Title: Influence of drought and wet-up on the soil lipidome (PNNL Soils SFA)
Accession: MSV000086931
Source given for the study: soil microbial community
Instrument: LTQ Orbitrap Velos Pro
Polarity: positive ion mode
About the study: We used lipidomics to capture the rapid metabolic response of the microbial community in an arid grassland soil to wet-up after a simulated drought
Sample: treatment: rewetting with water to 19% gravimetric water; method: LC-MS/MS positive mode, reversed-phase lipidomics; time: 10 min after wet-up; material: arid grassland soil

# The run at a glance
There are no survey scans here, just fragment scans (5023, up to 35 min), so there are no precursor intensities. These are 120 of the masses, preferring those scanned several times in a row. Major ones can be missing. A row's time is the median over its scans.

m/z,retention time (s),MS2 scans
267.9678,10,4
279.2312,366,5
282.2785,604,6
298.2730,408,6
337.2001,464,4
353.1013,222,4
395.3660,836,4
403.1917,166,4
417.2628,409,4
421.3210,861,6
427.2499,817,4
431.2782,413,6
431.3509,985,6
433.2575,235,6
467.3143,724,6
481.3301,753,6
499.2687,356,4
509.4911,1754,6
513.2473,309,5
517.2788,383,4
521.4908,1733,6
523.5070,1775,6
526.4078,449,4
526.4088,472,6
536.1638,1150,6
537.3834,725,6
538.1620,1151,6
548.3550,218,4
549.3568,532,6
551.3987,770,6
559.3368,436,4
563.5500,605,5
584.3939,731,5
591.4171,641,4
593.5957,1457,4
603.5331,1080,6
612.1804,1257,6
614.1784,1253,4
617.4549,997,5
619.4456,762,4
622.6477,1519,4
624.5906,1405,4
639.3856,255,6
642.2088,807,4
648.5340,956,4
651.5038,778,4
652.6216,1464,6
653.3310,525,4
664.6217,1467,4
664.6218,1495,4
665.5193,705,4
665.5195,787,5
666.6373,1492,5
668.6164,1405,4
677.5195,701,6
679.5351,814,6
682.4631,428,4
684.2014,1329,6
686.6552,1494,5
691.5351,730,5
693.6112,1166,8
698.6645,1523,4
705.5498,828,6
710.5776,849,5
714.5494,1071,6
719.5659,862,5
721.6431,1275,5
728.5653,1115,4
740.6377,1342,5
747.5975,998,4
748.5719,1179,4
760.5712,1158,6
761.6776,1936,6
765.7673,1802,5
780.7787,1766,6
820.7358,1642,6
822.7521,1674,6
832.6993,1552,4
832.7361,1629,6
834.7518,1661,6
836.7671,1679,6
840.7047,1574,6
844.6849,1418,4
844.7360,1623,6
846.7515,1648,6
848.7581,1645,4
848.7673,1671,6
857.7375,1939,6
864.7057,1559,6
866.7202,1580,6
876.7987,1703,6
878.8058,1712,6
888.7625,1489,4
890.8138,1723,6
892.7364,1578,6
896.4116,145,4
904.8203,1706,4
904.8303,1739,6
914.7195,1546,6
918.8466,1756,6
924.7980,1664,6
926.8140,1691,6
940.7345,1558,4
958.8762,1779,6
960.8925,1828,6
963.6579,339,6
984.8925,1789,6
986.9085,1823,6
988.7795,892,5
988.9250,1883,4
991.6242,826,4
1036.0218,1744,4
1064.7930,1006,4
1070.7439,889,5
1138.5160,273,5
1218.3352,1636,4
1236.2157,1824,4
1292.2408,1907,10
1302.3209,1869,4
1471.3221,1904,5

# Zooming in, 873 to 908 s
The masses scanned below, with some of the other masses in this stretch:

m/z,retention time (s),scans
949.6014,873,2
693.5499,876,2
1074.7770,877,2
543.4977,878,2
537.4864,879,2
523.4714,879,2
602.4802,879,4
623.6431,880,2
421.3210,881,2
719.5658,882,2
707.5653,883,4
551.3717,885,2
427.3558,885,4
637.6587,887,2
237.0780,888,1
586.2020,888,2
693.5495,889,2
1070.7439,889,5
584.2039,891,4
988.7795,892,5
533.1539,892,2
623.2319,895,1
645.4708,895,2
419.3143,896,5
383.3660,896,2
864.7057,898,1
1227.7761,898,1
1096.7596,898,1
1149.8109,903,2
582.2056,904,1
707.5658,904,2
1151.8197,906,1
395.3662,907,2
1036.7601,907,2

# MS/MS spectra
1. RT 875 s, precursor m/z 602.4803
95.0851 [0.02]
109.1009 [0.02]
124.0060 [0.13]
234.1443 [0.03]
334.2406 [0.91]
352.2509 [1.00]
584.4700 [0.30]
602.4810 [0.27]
Tentative composition C34H68NO5S+. A better scan would help confirm this. Confidence 0.66.
Peak assignments:
  602.4810 precursor
  584.4700 C34H66NO4S+ (H2O lost)
  352.2509 C17H38NO4S+
  334.2406 C17H36NO3S+
  124.0060 C2H6NO3S+

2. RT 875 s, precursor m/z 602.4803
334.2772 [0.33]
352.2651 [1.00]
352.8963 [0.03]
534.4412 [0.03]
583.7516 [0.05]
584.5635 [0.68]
Tentative composition C34H68NO5S+. A better scan would help confirm this.

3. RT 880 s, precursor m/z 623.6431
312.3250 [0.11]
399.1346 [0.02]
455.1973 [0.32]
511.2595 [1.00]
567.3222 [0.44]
Tentative composition C40H83N2O2+. A better scan would help confirm this. Some main peaks are unassigned, so the spectrum may be mixed.

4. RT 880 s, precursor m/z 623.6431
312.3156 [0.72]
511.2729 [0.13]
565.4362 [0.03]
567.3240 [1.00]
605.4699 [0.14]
Tentative composition C40H83N2O2+. A better scan would help confirm this. Some main peaks are unassigned, so the spectrum may be mixed.

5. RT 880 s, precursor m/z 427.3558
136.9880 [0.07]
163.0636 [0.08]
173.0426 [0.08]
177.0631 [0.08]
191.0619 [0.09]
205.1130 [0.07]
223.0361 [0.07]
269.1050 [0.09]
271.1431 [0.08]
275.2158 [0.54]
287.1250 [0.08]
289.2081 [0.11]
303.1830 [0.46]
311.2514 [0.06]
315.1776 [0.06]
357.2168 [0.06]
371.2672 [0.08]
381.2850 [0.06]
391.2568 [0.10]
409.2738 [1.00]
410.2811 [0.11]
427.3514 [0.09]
Ion formula C29H47O2+; adduct and structure open. A better scan would help confirm this. Some main peaks are unassigned, so the spectrum may be mixed.

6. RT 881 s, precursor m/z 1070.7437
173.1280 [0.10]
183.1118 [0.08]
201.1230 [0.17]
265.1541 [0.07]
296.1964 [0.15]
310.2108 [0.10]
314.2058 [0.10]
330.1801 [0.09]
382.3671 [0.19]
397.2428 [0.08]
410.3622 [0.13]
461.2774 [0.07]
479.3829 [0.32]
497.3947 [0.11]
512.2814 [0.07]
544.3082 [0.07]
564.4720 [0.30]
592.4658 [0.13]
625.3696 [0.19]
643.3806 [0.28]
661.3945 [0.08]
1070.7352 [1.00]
Small ions: 173.1280 C8H17N2O2+.

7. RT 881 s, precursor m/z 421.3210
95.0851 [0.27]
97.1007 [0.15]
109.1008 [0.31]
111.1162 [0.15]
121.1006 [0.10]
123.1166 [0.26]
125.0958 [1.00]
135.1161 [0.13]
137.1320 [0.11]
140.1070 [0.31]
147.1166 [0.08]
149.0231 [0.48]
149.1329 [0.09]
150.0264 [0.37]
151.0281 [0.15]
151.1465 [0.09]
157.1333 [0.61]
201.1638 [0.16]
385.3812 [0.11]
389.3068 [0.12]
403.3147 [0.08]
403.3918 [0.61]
Small ions: 157.1333 C8H17N2O+, 147.1166 C11H15+, 140.1070 C8H14NO+, 137.1320 C10H17+, 135.1161 C10H15+, 125.0958 C8H13O+, 123.1166 C9H15+, 121.1006 C9H13+, 111.1162 C8H15+, 109.1008 C8H13+, 97.1007 C7H13+, 95.0851 C7H11+.

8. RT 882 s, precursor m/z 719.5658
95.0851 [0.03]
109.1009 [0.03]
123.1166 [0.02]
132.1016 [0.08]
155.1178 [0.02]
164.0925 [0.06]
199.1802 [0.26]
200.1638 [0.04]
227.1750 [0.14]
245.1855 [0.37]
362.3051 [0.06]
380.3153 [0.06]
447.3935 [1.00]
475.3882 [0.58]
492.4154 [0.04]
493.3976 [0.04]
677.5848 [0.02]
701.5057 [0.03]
Small ions: 164.0925 C7H10N5+, 132.1016 C6H14NO2+. Formula candidates: C39H80N2O7P+ 0.21; C41H75N4O6+ 0.13.

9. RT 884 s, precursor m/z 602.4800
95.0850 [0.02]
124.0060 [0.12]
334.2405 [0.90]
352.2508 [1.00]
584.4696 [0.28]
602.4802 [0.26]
Tentative composition C34H68NO5S+. A better scan would help confirm this. Confidence 0.85.
Structure candidates for C34H69NO6S [M+H-H2O]+, most likely first:
  Sulfobacin A, CC(C)CCCCCCCCCCCC(O)CC(=O)NC(CS(=O)(=O)O)C(O)CCCCCCCCCCCC(C)C, p=12%
  something else, p=88%
Peak assignments:
  602.4802 precursor
  584.4696 C34H66NO4S+ (H2O lost)
  352.2508 C17H38NO4S+
  334.2405 C17H36NO3S+
  124.0060 C2H6NO3S+

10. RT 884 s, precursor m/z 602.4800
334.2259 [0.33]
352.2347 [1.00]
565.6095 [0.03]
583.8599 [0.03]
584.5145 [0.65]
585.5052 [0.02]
Tentative composition C34H68NO5S+. A better scan would help confirm this. Some main peaks are unassigned, so the spectrum may be mixed.

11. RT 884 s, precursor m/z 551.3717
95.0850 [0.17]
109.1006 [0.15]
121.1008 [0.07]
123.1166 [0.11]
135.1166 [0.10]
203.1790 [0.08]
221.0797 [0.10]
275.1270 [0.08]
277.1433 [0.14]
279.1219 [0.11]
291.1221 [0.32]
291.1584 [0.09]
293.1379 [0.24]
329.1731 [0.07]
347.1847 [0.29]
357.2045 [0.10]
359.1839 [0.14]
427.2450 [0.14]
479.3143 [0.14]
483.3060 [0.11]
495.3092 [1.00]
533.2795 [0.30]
Neutral losses: C4H8 to 495.3092. Small ions: 135.1166 C10H15+, 123.1166 C9H15+, 121.1008 C9H13+, 109.1006 C8H13+, 95.0850 C7H11+.

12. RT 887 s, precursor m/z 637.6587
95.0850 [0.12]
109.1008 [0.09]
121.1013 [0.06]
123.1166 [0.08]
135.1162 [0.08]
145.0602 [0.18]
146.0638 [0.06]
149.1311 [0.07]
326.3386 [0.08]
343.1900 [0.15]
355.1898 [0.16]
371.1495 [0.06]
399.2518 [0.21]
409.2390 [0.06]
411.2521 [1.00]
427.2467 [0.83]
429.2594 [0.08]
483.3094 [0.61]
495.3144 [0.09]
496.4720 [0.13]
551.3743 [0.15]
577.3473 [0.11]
Small ions: 145.0602 C5H9N2O3+, 135.1162 C10H15+, 123.1166 C9H15+, 121.1013 C9H13+, 109.1008 C8H13+, 95.0850 C7H11+.

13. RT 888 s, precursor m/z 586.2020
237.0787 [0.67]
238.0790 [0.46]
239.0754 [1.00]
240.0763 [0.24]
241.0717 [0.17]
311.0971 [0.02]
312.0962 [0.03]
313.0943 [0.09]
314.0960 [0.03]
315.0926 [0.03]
Formula candidates: C28H32N3O11+ 0.10.

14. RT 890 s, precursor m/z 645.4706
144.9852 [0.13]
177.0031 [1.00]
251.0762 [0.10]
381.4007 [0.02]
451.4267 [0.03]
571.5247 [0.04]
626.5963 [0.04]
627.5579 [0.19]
Tentative composition C39H65O7+. A better scan would help confirm this. Confidence 0.85.
Structure candidates, most likely first:
  COc1cc(C=CC(=O)OCCCCCCCCCCCCCCCCCCCCCCCCCC(=O)OCC(O)CO)ccc1O as [M+H-H2O]+, p=22%
  COc1cc(C=CC(=O)OCC2COC(=O)CCCCCCCCCCCCCCCCCCCCCCCCCO2)ccc1O as [M+H]+ (in silico), p=9%
  something else, p=69%
Peak assignments:
  177.0031 C5H5O7+

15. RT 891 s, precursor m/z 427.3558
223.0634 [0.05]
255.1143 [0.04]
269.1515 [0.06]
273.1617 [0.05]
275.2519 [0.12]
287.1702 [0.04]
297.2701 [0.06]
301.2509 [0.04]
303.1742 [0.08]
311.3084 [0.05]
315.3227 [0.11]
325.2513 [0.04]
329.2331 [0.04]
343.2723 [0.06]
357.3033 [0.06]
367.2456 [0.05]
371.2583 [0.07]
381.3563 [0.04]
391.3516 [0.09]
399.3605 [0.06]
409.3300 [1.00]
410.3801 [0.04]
Ion formula C29H47O2+; adduct and structure open. A better scan would help confirm this. Some main peaks are unassigned, so the spectrum may be mixed.

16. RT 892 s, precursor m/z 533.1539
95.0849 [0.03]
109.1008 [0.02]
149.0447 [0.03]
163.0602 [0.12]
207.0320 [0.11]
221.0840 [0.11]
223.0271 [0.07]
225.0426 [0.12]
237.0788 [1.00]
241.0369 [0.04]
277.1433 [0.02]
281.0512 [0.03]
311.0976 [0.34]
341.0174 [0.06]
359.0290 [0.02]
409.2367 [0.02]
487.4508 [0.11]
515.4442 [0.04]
Formula candidates: C20H29N4O11S+ 0.10.

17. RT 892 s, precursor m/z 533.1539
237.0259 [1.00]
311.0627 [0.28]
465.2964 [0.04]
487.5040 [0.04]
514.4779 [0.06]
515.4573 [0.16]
Formula candidates: C28H25N2O9+ 0.12.

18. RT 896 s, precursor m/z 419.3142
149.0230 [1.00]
Ion formula C26H43O4+; adduct and structure open. Confidence 0.96. Likely class: Benzene and substituted derivatives. A better scan would help confirm this.
Structure candidates for C26H42O4 [M+H]+, most likely first:
  Diisononyl phthalate, CC(C)CCCCCCOC(=O)c1ccccc1C(=O)OCCCCCCC(C)C, p=27%
  Octyl decyl phthalate, CCCCCCCCCCOC(=O)c1ccccc1C(=O)OCCCCCCCC, p=5%
  Dinonyl phthalate, CCCCCCCCCOC(=O)c1ccccc1C(=O)OCCCCCCCCC, p=3%
  Di(2-nonyl) phthalate, CCCCCCCC(C)OC(=O)c1ccccc1C(=O)OC(C)CCCCCCC, p=3%
  something else, p=62%
Peak assignments:
  149.0230 C8H5O3+

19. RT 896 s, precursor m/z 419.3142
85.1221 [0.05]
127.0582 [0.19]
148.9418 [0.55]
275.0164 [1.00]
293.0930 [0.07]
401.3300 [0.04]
Tentative composition C26H43O4+. A better scan would help confirm this. Some main peaks are unassigned, so the spectrum may be mixed.

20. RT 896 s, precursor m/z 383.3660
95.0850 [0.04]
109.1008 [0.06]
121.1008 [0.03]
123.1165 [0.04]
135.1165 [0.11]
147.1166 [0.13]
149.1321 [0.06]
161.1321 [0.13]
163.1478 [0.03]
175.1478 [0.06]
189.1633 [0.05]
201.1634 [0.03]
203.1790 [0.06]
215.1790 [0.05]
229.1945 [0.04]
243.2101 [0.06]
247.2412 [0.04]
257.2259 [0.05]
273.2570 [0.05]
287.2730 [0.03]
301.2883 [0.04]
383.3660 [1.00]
Ion formula C28H47+; adduct and structure open. Confidence 1.00. Likely class: Steroids and steroid derivatives.
Peak assignments:
  383.3660 precursor
  301.2883 C22H37+ (C6H10 lost)
  287.2730 C21H35+ (C7H12 lost)
  273.2570 C20H33+
  257.2259 C19H29+
  247.2412 C18H31+
  243.2101 C18H27+
  229.1945 C17H25+
  215.1790 C16H23+
  203.1790 C15H23+
  201.1634 C15H21+
  189.1633 C14H21+
  175.1478 C13H19+
  163.1478 C12H19+
  161.1321 C12H17+
  149.1321 C11H17+
  147.1166 C11H15+
  135.1165 C10H15+
  123.1165 C9H15+
  121.1008 C9H13+
  109.1008 C8H13+
  95.0850 C7H11+

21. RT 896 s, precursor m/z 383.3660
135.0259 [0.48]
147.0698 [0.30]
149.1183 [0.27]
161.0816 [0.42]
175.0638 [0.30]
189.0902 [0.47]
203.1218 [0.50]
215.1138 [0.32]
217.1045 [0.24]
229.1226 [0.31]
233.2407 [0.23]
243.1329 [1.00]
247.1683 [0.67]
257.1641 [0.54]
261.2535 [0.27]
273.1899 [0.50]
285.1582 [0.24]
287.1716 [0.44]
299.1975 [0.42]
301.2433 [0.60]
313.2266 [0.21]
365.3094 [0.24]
Ion formula C28H47+; adduct and structure open. A better scan would help confirm this. Some main peaks are unassigned, so the spectrum may be mixed.

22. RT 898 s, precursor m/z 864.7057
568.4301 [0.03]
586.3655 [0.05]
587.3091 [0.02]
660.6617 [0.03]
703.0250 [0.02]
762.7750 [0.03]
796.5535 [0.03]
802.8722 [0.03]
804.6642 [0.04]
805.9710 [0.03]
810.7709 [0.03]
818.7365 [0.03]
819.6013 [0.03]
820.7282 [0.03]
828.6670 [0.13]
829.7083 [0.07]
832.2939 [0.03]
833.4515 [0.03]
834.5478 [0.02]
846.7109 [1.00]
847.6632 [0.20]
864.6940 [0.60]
Tentative composition C55H94NO6+. A better scan would help confirm this.

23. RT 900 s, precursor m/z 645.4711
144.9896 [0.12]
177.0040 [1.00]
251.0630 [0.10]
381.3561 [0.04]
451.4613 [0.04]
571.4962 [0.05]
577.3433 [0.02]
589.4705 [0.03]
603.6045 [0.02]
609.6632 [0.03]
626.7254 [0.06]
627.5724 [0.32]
Tentative composition C39H65O7+. A better scan would help confirm this.

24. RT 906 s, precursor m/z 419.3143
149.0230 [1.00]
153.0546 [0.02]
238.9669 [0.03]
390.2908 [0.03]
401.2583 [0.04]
Ion C26H43O4+, likely [M+H]+ of C26H42O4; structure open. Confidence 0.70. Likely class: Benzene and substituted derivatives.
Peak assignments:
  149.0230 C8H5O3+

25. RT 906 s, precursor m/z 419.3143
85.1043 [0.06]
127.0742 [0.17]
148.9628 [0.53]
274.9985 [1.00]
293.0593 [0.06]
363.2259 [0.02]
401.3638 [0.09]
Tentative composition C26H43O4+. A better scan would help confirm this. Some main peaks are unassigned, so the spectrum may be mixed.

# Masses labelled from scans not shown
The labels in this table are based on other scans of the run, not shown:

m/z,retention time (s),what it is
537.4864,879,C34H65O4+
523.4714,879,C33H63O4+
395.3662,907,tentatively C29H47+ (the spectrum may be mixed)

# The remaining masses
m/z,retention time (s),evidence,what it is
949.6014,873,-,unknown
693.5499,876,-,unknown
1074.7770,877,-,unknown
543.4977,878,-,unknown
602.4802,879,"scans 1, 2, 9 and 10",tentatively C34H68NO5S+
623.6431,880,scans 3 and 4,tentatively C40H83N2O2+ (the spectrum may be mixed)
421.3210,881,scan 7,unknown
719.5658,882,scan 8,unknown
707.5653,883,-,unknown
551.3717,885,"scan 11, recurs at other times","unknown (perhaps background, or a peak's tail)"
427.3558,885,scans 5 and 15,probably C29H47O2+ (the spectrum may be mixed)
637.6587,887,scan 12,unknown
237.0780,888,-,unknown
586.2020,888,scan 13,unknown
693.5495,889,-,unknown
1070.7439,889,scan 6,unknown
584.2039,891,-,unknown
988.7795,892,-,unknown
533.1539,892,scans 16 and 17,unknown
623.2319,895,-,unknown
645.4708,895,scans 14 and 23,tentatively C39H65O7+
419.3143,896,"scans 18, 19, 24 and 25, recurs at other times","probably C26H42O4 [M+H]+ (perhaps background, or a peak's tail)"
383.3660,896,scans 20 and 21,C28H47+
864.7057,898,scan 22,tentatively C55H94NO6+
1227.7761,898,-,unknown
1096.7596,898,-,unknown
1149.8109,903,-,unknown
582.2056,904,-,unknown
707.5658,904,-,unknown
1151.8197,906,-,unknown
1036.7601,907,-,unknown